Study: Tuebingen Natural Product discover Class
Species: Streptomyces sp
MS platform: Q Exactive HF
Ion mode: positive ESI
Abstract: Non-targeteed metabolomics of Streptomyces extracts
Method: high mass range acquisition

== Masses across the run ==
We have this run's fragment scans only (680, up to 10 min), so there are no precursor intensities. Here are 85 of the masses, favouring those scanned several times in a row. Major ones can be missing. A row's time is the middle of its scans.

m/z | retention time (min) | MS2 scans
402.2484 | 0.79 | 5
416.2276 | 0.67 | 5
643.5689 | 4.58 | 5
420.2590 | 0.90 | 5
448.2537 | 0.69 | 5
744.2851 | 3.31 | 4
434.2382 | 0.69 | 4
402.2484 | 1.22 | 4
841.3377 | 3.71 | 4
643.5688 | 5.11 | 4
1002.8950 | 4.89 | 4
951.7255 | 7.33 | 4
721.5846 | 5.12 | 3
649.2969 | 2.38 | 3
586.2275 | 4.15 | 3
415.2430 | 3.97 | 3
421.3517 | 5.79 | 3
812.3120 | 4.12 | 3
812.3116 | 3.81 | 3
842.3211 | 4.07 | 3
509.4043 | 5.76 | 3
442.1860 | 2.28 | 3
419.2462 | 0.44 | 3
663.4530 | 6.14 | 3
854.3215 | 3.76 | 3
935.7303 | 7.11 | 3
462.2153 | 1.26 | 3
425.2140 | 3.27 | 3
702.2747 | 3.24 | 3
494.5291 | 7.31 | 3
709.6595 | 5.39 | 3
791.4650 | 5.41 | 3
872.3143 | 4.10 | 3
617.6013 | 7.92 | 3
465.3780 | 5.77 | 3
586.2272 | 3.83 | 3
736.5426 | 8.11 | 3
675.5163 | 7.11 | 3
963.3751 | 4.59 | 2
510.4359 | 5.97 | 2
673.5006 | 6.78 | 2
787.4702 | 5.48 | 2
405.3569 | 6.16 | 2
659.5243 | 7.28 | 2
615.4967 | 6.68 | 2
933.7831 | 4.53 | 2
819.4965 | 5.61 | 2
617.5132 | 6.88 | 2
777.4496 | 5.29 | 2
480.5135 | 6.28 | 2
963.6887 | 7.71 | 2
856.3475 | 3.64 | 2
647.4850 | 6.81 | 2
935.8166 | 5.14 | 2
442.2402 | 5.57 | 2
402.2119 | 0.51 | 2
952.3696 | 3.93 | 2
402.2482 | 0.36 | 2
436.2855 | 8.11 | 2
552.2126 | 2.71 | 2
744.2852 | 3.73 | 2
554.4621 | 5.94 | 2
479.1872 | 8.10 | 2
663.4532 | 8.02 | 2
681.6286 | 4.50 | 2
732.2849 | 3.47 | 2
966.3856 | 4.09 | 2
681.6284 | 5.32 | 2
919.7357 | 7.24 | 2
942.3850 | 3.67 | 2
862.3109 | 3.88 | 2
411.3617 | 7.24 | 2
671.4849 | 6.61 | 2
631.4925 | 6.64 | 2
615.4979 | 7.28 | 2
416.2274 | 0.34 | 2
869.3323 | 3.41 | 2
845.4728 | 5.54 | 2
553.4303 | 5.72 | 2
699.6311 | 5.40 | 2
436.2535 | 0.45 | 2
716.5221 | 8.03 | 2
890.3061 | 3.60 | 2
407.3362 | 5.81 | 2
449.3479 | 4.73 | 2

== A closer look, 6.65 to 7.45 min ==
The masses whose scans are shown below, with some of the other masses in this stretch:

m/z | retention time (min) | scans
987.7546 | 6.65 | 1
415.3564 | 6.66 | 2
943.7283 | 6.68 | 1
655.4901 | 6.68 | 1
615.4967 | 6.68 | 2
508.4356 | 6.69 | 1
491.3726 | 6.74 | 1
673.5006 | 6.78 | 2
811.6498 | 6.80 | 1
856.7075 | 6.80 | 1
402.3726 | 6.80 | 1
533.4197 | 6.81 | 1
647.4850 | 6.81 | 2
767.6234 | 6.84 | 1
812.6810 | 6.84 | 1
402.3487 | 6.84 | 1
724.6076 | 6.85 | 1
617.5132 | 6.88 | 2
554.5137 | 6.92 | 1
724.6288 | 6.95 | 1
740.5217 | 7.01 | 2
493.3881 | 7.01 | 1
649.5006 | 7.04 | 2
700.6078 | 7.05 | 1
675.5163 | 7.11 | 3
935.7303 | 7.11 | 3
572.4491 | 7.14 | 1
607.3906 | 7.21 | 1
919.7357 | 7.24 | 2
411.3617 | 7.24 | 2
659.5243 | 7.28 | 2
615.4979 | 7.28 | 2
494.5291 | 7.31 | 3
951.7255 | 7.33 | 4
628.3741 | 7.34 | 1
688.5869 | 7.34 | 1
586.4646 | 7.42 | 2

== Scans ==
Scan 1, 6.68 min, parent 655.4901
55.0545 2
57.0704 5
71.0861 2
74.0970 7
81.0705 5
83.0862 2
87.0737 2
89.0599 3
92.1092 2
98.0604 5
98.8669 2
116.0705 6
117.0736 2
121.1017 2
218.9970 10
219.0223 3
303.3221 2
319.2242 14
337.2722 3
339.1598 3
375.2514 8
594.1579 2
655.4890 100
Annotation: Tentative composition C39H68NaO6+.
Assigned peaks:
- 55.0545 C4H7+
- 57.0704 C4H9+
- 71.0861 C5H11+
- 81.0705 C6H9+
- 83.0862 C6H11+
- 121.1017 C9H13+
- 319.2242 C18H32NaO3+
- 337.2722 C19H38NaO3+
- 375.2514 C21H36NaO4+
- 655.4890 precursor

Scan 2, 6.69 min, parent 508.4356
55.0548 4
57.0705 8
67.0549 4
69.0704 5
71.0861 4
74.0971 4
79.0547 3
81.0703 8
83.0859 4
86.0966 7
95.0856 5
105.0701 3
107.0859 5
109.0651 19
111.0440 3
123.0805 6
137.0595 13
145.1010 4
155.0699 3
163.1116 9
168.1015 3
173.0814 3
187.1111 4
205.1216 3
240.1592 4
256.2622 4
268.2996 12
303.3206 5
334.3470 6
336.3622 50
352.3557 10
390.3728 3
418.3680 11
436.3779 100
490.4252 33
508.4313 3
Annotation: Ion formula C31H58NO4+; adduct and structure open. Confidence 0.92.
Assigned peaks:
- 57.0705 C4H9+
- 69.0704 C5H9+
- 81.0703 C6H9+
- 83.0859 C6H11+
- 86.0966 C5H12N+
- 95.0856 C7H11+
- 107.0859 C8H11+
- 109.0651 C7H9O+
- 123.0805 C8H11O+
- 137.0595 C8H9O2+
- 145.1010 C11H13+
- 163.1116 C11H15O+
- 240.1592 C13H22NO3+
- 268.2996 C18H38N+
- 334.3470 C23H44N+ (C8H14O4 lost)
- 336.3622 C23H46N+ (C8H12O4 lost)
- 418.3680 C27H48NO2+ (C4H10O2 lost)
- 436.3779 C27H50NO3+ (C4H8O lost)
- 490.4252 C31H56NO3+ (H2O lost)
- 508.4313 precursor

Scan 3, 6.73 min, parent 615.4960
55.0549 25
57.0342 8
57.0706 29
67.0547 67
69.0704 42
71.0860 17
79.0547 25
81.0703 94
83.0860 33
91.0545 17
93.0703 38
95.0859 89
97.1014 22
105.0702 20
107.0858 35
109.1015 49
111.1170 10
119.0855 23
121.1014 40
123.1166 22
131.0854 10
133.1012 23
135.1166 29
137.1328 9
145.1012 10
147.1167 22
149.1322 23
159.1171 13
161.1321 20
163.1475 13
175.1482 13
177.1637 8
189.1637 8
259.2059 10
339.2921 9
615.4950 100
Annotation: Level 3: related to DG 36:6, with +H2 (+2.0157 Da). So [M+H]+ of C39H66O5. Probably two more hydrogens (a reduced form); the site is not known. The link is tentative.
Assigned peaks:
- 55.0549 C4H7+
- 57.0342 C3H5O+
- 57.0706 C4H9+
- 67.0547 C5H7+
- 69.0704 C5H9+
- 71.0860 C5H11+
- 79.0547 C6H7+
- 81.0703 C6H9+
- 83.0860 C6H11+
- 91.0545 C7H7+
- 93.0703 C7H9+
- 95.0859 C7H11+
- 97.1014 C7H13+
- 105.0702 C8H9+
- 107.0858 C8H11+
- 109.1015 C8H13+
- 111.1170 C8H15+
- 119.0855 C9H11+
- 121.1014 C9H13+
- 123.1166 C9H15+
- 131.0854 C10H11+
- 133.1012 C10H13+
- 135.1166 C10H15+
- 137.1328 C10H17+
- 145.1012 C11H13+
- 147.1167 C11H15+
- 149.1322 C11H17+
- 159.1171 C12H15+
- 161.1321 C12H17+
- 163.1475 C12H19+
- 175.1482 C13H19+
- 177.1637 C13H21+
- 189.1637 C14H21+
- 259.2059 C18H27O+
- 615.4950 precursor

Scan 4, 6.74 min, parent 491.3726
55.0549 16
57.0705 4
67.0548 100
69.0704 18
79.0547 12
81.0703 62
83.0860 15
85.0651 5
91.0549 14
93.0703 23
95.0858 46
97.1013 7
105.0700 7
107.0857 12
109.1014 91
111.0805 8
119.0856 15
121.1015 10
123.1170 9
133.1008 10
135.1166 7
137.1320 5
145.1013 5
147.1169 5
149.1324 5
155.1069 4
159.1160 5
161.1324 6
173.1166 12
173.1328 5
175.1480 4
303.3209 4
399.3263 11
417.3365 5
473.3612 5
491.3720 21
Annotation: Ion formula C30H51O5+; adduct and structure open. Confidence 0.98.
Assigned peaks:
- 55.0549 C4H7+
- 57.0705 C4H9+
- 67.0548 C5H7+
- 69.0704 C5H9+
- 79.0547 C6H7+
- 81.0703 C6H9+
- 83.0860 C6H11+
- 85.0651 C5H9O+
- 91.0549 C7H7+
- 93.0703 C7H9+
- 95.0858 C7H11+
- 97.1013 C7H13+
- 105.0700 C8H9+
- 107.0857 C8H11+
- 109.1014 C8H13+
- 111.0805 C7H11O+
- 119.0856 C9H11+
- 121.1015 C9H13+
- 123.1170 C9H15+
- 133.1008 C10H13+
- 135.1166 C10H15+
- 137.1320 C10H17+
- 145.1013 C11H13+
- 147.1169 C11H15+
- 149.1324 C11H17+
- 161.1324 C12H17+
- 173.1166 C9H17O3+
- 173.1328 C13H17+
- 399.3263 C27H43O2+ (C3H8O3 lost)
- 417.3365 C27H45O3+ (C3H6O2 lost)
- 491.3720 precursor

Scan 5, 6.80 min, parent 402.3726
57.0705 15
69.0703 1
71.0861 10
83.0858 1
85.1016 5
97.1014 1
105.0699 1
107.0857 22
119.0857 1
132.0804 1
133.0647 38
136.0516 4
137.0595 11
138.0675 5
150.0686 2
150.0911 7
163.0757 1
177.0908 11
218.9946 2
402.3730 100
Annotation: Likely formula C27H47NO ([M+H]+, ion C27H48NO+). Confidence 0.95.
Assigned peaks:
- 57.0705 C4H9+
- 71.0861 C5H11+
- 85.1016 C6H13+
- 107.0857 C8H11+
- 133.0647 C9H9O+
- 150.0911 C9H12NO+
- 402.3730 precursor

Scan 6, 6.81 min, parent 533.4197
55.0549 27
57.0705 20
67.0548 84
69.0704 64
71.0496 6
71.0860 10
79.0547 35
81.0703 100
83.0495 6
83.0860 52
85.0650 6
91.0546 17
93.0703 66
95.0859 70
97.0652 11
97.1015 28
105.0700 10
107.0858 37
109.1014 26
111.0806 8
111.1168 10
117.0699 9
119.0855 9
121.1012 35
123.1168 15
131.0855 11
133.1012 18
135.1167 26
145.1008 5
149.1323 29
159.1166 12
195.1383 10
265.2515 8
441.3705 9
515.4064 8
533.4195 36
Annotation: Ion formula C33H57O5+; adduct and structure open. Confidence 0.95. Class: Glycerolipids.
Assigned peaks:
- 55.0549 C4H7+
- 57.0705 C4H9+
- 67.0548 C5H7+
- 69.0704 C5H9+
- 71.0496 C4H7O+
- 71.0860 C5H11+
- 79.0547 C6H7+
- 81.0703 C6H9+
- 83.0495 C5H7O+
- 83.0860 C6H11+
- 85.0650 C5H9O+
- 91.0546 C7H7+
- 93.0703 C7H9+
- 95.0859 C7H11+
- 97.0652 C6H9O+
- 97.1015 C7H13+
- 105.0700 C8H9+
- 107.0858 C8H11+
- 109.1014 C8H13+
- 111.0806 C7H11O+
- 111.1168 C8H15+
- 117.0699 C9H9+
- 119.0855 C9H11+
- 121.1012 C9H13+
- 123.1168 C9H15+
- 131.0855 C10H11+
- 133.1012 C10H13+
- 135.1167 C10H15+
- 145.1008 C11H13+
- 149.1323 C11H17+
- 159.1166 C12H15+
- 195.1383 C12H19O2+
- 533.4195 precursor

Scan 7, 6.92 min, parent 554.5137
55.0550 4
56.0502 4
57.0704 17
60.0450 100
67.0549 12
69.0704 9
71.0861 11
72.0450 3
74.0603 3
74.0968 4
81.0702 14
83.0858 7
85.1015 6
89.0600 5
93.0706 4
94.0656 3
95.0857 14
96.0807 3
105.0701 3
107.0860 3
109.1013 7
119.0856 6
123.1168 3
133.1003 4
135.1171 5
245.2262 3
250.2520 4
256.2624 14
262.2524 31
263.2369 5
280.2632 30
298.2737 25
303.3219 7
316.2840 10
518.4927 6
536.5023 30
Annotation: A weak lead: Cer 34:1;O3, C34H67NO4, [M+H]+. Confidence 0.64.
Assigned peaks:
- 55.0550 C4H7+
- 57.0704 C4H9+
- 60.0450 C2H6NO+
- 67.0549 C5H7+
- 69.0704 C5H9+
- 71.0861 C5H11+
- 74.0968 C4H12N+
- 81.0702 C6H9+
- 83.0858 C6H11+
- 85.1015 C6H13+
- 93.0706 C7H9+
- 95.0857 C7H11+
- 109.1013 C8H13+
- 119.0856 C9H11+
- 135.1171 C10H15+
- 262.2524 C18H32N+
- 263.2369 C18H31O+
- 280.2632 C18H34NO+
- 298.2737 C18H36NO2+
- 518.4927 C34H64NO2+ (2 H2O lost)

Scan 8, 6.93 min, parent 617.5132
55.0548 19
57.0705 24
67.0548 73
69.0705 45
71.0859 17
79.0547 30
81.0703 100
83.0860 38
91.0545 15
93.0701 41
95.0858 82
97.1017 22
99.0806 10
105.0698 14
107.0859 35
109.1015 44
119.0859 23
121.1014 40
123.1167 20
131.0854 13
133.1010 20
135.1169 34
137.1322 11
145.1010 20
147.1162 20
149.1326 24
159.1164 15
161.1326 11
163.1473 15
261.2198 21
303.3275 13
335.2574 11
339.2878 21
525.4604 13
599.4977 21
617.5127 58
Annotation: Tentative composition C39H69O5+.
Assigned peaks:
- 55.0548 C4H7+
- 57.0705 C4H9+
- 67.0548 C5H7+
- 69.0705 C5H9+
- 71.0859 C5H11+
- 79.0547 C6H7+
- 81.0703 C6H9+
- 83.0860 C6H11+
- 91.0545 C7H7+
- 93.0701 C7H9+
- 95.0858 C7H11+
- 97.1017 C7H13+
- 99.0806 C6H11O+
- 105.0698 C8H9+
- 107.0859 C8H11+
- 109.1015 C8H13+
- 119.0859 C9H11+
- 121.1014 C9H13+
- 123.1167 C9H15+
- 131.0854 C10H11+
- 133.1010 C10H13+
- 135.1169 C10H15+
- 137.1322 C10H17+
- 145.1010 C11H13+
- 147.1162 C11H15+
- 149.1326 C11H17+
- 159.1164 C12H15+
- 161.1326 C12H17+
- 617.5127 precursor

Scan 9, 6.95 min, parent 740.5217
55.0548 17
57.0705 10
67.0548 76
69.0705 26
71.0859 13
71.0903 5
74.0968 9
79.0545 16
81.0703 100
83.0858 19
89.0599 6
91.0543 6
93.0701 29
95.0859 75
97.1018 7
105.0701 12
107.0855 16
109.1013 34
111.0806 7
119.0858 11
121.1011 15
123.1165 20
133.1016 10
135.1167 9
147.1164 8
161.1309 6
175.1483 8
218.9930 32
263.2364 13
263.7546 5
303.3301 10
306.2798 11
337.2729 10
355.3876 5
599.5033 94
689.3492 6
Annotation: phosphatidylethanolamine; PE 36:4; C41H74NO8P; [M+H]+.
Assigned peaks:
- 55.0548 C4H7+
- 57.0705 C4H9+
- 67.0548 C5H7+
- 69.0705 C5H9+
- 71.0859 C5H11+
- 74.0968 C4H12N+
- 79.0545 C6H7+
- 81.0703 C6H9+
- 83.0858 C6H11+
- 91.0543 C7H7+
- 93.0701 C7H9+
- 95.0859 C7H11+
- 97.1018 C7H13+
- 105.0701 C8H9+
- 107.0855 C8H11+
- 109.1013 C8H13+
- 111.0806 C7H11O+
- 119.0858 C9H11+
- 121.1011 C9H13+
- 123.1165 C9H15+
- 133.1016 C10H13+
- 135.1167 C10H15+
- 147.1164 C11H15+
- 175.1483 C13H19+
- 263.2364 C18H31O+
- 306.2798 C20H36NO+
- 599.5033 C39H67O4+ (C2H8NO4P lost)

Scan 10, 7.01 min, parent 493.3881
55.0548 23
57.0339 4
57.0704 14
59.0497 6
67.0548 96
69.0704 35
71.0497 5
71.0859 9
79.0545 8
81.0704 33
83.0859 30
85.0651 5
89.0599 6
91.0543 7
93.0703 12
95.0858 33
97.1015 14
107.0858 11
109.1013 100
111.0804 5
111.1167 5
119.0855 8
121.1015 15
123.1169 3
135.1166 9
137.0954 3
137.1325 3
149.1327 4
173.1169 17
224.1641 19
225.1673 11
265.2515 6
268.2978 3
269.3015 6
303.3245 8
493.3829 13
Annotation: Ion formula C30H53O5+; adduct and structure open. Confidence 0.92.
Assigned peaks:
- 55.0548 C4H7+
- 57.0339 C3H5O+
- 57.0704 C4H9+
- 59.0497 C3H7O+
- 67.0548 C5H7+
- 69.0704 C5H9+
- 71.0497 C4H7O+
- 71.0859 C5H11+
- 79.0545 C6H7+
- 81.0704 C6H9+
- 83.0859 C6H11+
- 85.0651 C5H9O+
- 91.0543 C7H7+
- 93.0703 C7H9+
- 95.0858 C7H11+
- 97.1015 C7H13+
- 107.0858 C8H11+
- 109.1013 C8H13+
- 111.0804 C7H11O+
- 111.1167 C8H15+
- 119.0855 C9H11+
- 121.1015 C9H13+
- 135.1166 C10H15+
- 149.1327 C11H17+
- 173.1169 C9H17O3+

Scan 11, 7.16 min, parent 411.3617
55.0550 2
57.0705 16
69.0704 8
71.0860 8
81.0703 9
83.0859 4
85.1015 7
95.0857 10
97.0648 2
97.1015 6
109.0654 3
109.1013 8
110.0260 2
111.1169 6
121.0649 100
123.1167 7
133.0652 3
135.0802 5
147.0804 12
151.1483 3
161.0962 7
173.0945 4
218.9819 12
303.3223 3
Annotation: Ion formula C29H47O+; adduct and structure open. Confidence 1.00.
Ranked candidates for C29H46O [M+H]+:
- 0.40 stigmast-1,4-dien-3-one, CCC(CCC(C)C1CCC2C3CCC4=CC(=O)C=CC4(C)C3CCC12C)C(C)C
- 0.04 5DFB5B8A-B23B-476A-A16D-E3081D5A7195, CCC(CCC(C)C1CCC2C3CCC4=CC=CC(=O)C4(C)C3CCC12C)C(C)C
- 0.56 other
Assigned peaks:
- 57.0705 C4H9+
- 69.0704 C5H9+
- 71.0860 C5H11+
- 81.0703 C6H9+
- 83.0859 C6H11+
- 85.1015 C6H13+
- 95.0857 C7H11+
- 97.1015 C7H13+
- 109.1013 C8H13+
- 111.1169 C8H15+
- 121.0649 C8H9O+
- 123.1167 C9H15+
- 135.0802 C9H11O+
- 147.0804 C10H11O+
- 161.0962 C11H13O+

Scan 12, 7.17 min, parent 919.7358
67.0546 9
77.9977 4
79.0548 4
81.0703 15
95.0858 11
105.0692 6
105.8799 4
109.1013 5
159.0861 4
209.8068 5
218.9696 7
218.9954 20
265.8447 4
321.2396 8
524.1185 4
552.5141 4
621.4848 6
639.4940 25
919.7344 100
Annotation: Tentative composition C57H100NaO7+. A better scan would help confirm this.

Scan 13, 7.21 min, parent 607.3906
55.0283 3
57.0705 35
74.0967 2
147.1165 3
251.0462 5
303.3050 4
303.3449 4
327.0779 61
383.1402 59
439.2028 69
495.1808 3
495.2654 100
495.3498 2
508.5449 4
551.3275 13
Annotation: Likely formula C38H55O4P ([M+H]+, ion C38H56O4P+). Confidence 0.97.
Ranked candidates for C38H55O4P [M+H]+:
- 0.15 CC(C)(C)c1ccc(OP(=O)(Oc2ccc(C(C)(C)C)cc2C(C)(C)C)Oc2ccc(C(C)(C)C)cc2C(C)(C)C)cc1 (in silico)
- 0.14 (2-tert-butylphenyl) bis(2,4-ditert-butylphenyl) phosphate, CC(C)(C)c1ccc(OP(=O)(Oc2ccccc2C(C)(C)C)Oc2ccc(C(C)(C)C)cc2C(C)(C)C)c(C(C)(C)C)c1
- 0.71 other
Assigned peaks:
- 57.0705 C4H9+
- 251.0462 C12H12O4P+
- 327.0779 C18H16O4P+
- 383.1402 C22H24O4P+
- 439.2028 C26H32O4P+ (C12H24 lost)
- 495.2654 C30H40O4P+ (C8H16 lost)

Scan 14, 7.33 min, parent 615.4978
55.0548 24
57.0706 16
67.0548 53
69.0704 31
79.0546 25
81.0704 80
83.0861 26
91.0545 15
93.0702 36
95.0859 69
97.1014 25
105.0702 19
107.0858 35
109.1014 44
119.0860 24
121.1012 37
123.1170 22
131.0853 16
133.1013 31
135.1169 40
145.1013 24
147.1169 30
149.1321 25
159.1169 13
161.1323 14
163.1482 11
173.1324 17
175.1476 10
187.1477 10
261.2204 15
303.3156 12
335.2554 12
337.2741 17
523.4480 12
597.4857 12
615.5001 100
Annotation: Likely formula C39H66O5 ([M+H]+, ion C39H67O5+). Confidence 0.96. Class: Glycerolipids.
Assigned peaks:
- 55.0548 C4H7+
- 57.0706 C4H9+
- 67.0548 C5H7+
- 69.0704 C5H9+
- 79.0546 C6H7+
- 81.0704 C6H9+
- 83.0861 C6H11+
- 91.0545 C7H7+
- 93.0702 C7H9+
- 95.0859 C7H11+
- 97.1014 C7H13+
- 105.0702 C8H9+
- 107.0858 C8H11+
- 109.1014 C8H13+
- 119.0860 C9H11+
- 121.1012 C9H13+
- 123.1170 C9H15+
- 131.0853 C10H11+
- 133.1013 C10H13+
- 135.1169 C10H15+
- 145.1013 C11H13+
- 147.1169 C11H15+
- 149.1321 C11H17+
- 159.1169 C12H15+
- 161.1323 C12H17+
- 163.1482 C12H19+
- 173.1324 C13H17+
- 175.1476 C13H19+
- 187.1477 C14H19+
- 337.2741 C21H37O3+
- 615.5001 precursor

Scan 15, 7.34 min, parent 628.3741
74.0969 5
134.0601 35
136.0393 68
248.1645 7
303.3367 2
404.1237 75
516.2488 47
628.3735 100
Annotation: Neutral formula C38H49N3O5 ([M+H]+); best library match Bemotrizinol, SMILES CCCCC(CC)COc1ccc(-c2nc(-c3ccc(OC)cc3)nc(-c3ccc(OCC(CC)CCCC)cc3O)n2)c(O)c1.
Assigned peaks:
- 134.0601 C8H8NO+
- 136.0393 C7H6NO2+
- 248.1645 C15H22NO2+
- 404.1237 C22H18N3O5+
- 516.2488 C30H34N3O5+ (C8H16 lost)
- 628.3735 precursor

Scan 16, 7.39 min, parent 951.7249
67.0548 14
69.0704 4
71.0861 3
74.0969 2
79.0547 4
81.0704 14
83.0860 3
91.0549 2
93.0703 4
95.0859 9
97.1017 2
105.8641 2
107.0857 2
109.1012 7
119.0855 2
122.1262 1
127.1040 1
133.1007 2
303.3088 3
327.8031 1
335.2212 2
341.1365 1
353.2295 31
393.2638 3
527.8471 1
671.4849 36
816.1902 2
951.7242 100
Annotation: Tentative composition C57H100NaO9+.
Assigned peaks:
- 67.0548 C5H7+
- 69.0704 C5H9+
- 71.0861 C5H11+
- 79.0547 C6H7+
- 81.0704 C6H9+
- 83.0860 C6H11+
- 91.0549 C7H7+
- 93.0703 C7H9+
- 95.0859 C7H11+
- 97.1017 C7H13+
- 107.0857 C8H11+
- 109.1012 C8H13+
- 119.0855 C9H11+
- 133.1007 C10H13+
- 335.2212 C20H31O4+
- 353.2295 C18H34NaO5+
- 393.2638 C23H37O5+
- 671.4849 C39H68NaO7+
- 951.7242 precursor

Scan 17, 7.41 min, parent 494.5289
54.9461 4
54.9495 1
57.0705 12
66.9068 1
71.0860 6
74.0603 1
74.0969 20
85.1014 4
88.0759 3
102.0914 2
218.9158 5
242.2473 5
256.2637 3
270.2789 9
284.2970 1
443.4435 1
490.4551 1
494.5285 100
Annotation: Likely formula C33H67NO ([M+H]+, ion C33H68NO+). Confidence 0.91.
Assigned peaks:
- 57.0705 C4H9+
- 71.0860 C5H11+
- 74.0603 C3H8NO+
- 74.0969 C4H12N+
- 85.1014 C6H13+
- 88.0759 C4H10NO+
- 102.0914 C5H12NO+
- 242.2473 C15H32NO+
- 256.2637 C16H34NO+
- 270.2789 C17H36NO+
- 494.5285 precursor

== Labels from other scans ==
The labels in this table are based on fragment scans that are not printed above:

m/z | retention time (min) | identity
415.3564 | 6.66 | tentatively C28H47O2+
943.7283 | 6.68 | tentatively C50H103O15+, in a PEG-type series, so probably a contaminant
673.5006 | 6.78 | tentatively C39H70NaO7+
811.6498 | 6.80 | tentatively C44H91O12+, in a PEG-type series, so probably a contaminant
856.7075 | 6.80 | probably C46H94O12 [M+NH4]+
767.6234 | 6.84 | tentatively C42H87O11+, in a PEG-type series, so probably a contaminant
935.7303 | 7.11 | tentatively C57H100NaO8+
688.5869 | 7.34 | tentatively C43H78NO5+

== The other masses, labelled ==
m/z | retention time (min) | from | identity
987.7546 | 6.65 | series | likely an ethoxylated polymer, in a series 44.026 Da apart in neutral mass
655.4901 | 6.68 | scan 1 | tentatively C39H68NaO6+
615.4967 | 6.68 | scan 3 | probably C39H66O5 [M+H]+
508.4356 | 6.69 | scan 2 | C31H58NO4+
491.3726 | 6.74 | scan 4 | C30H51O5+
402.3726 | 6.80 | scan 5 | probably C27H47NO [M+H]+
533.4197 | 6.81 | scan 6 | C33H57O5+
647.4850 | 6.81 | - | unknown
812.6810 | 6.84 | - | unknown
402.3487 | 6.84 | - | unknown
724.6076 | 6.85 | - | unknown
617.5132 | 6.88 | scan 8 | tentatively C39H69O5+
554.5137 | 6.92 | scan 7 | tentatively Cer 34:1;O3, C34H67NO4 [M+H]+
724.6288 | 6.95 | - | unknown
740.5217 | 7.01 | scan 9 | PE 36:4, C41H74NO8P [M+H]+
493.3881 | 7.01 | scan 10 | C30H53O5+
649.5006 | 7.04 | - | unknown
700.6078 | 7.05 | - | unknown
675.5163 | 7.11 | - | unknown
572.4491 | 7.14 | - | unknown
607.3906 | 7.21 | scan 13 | probably C38H55O4P [M+H]+
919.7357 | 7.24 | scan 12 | tentatively C57H100NaO7+
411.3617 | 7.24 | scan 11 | C29H47O+
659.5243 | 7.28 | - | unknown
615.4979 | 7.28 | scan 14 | probably C39H66O5 [M+H]+
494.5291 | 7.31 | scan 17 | probably C33H67NO [M+H]+
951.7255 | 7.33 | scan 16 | tentatively C57H100NaO9+
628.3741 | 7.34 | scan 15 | putatively Bemotrizinol, C38H49N3O5 [M+H]+, usually a lab contaminant
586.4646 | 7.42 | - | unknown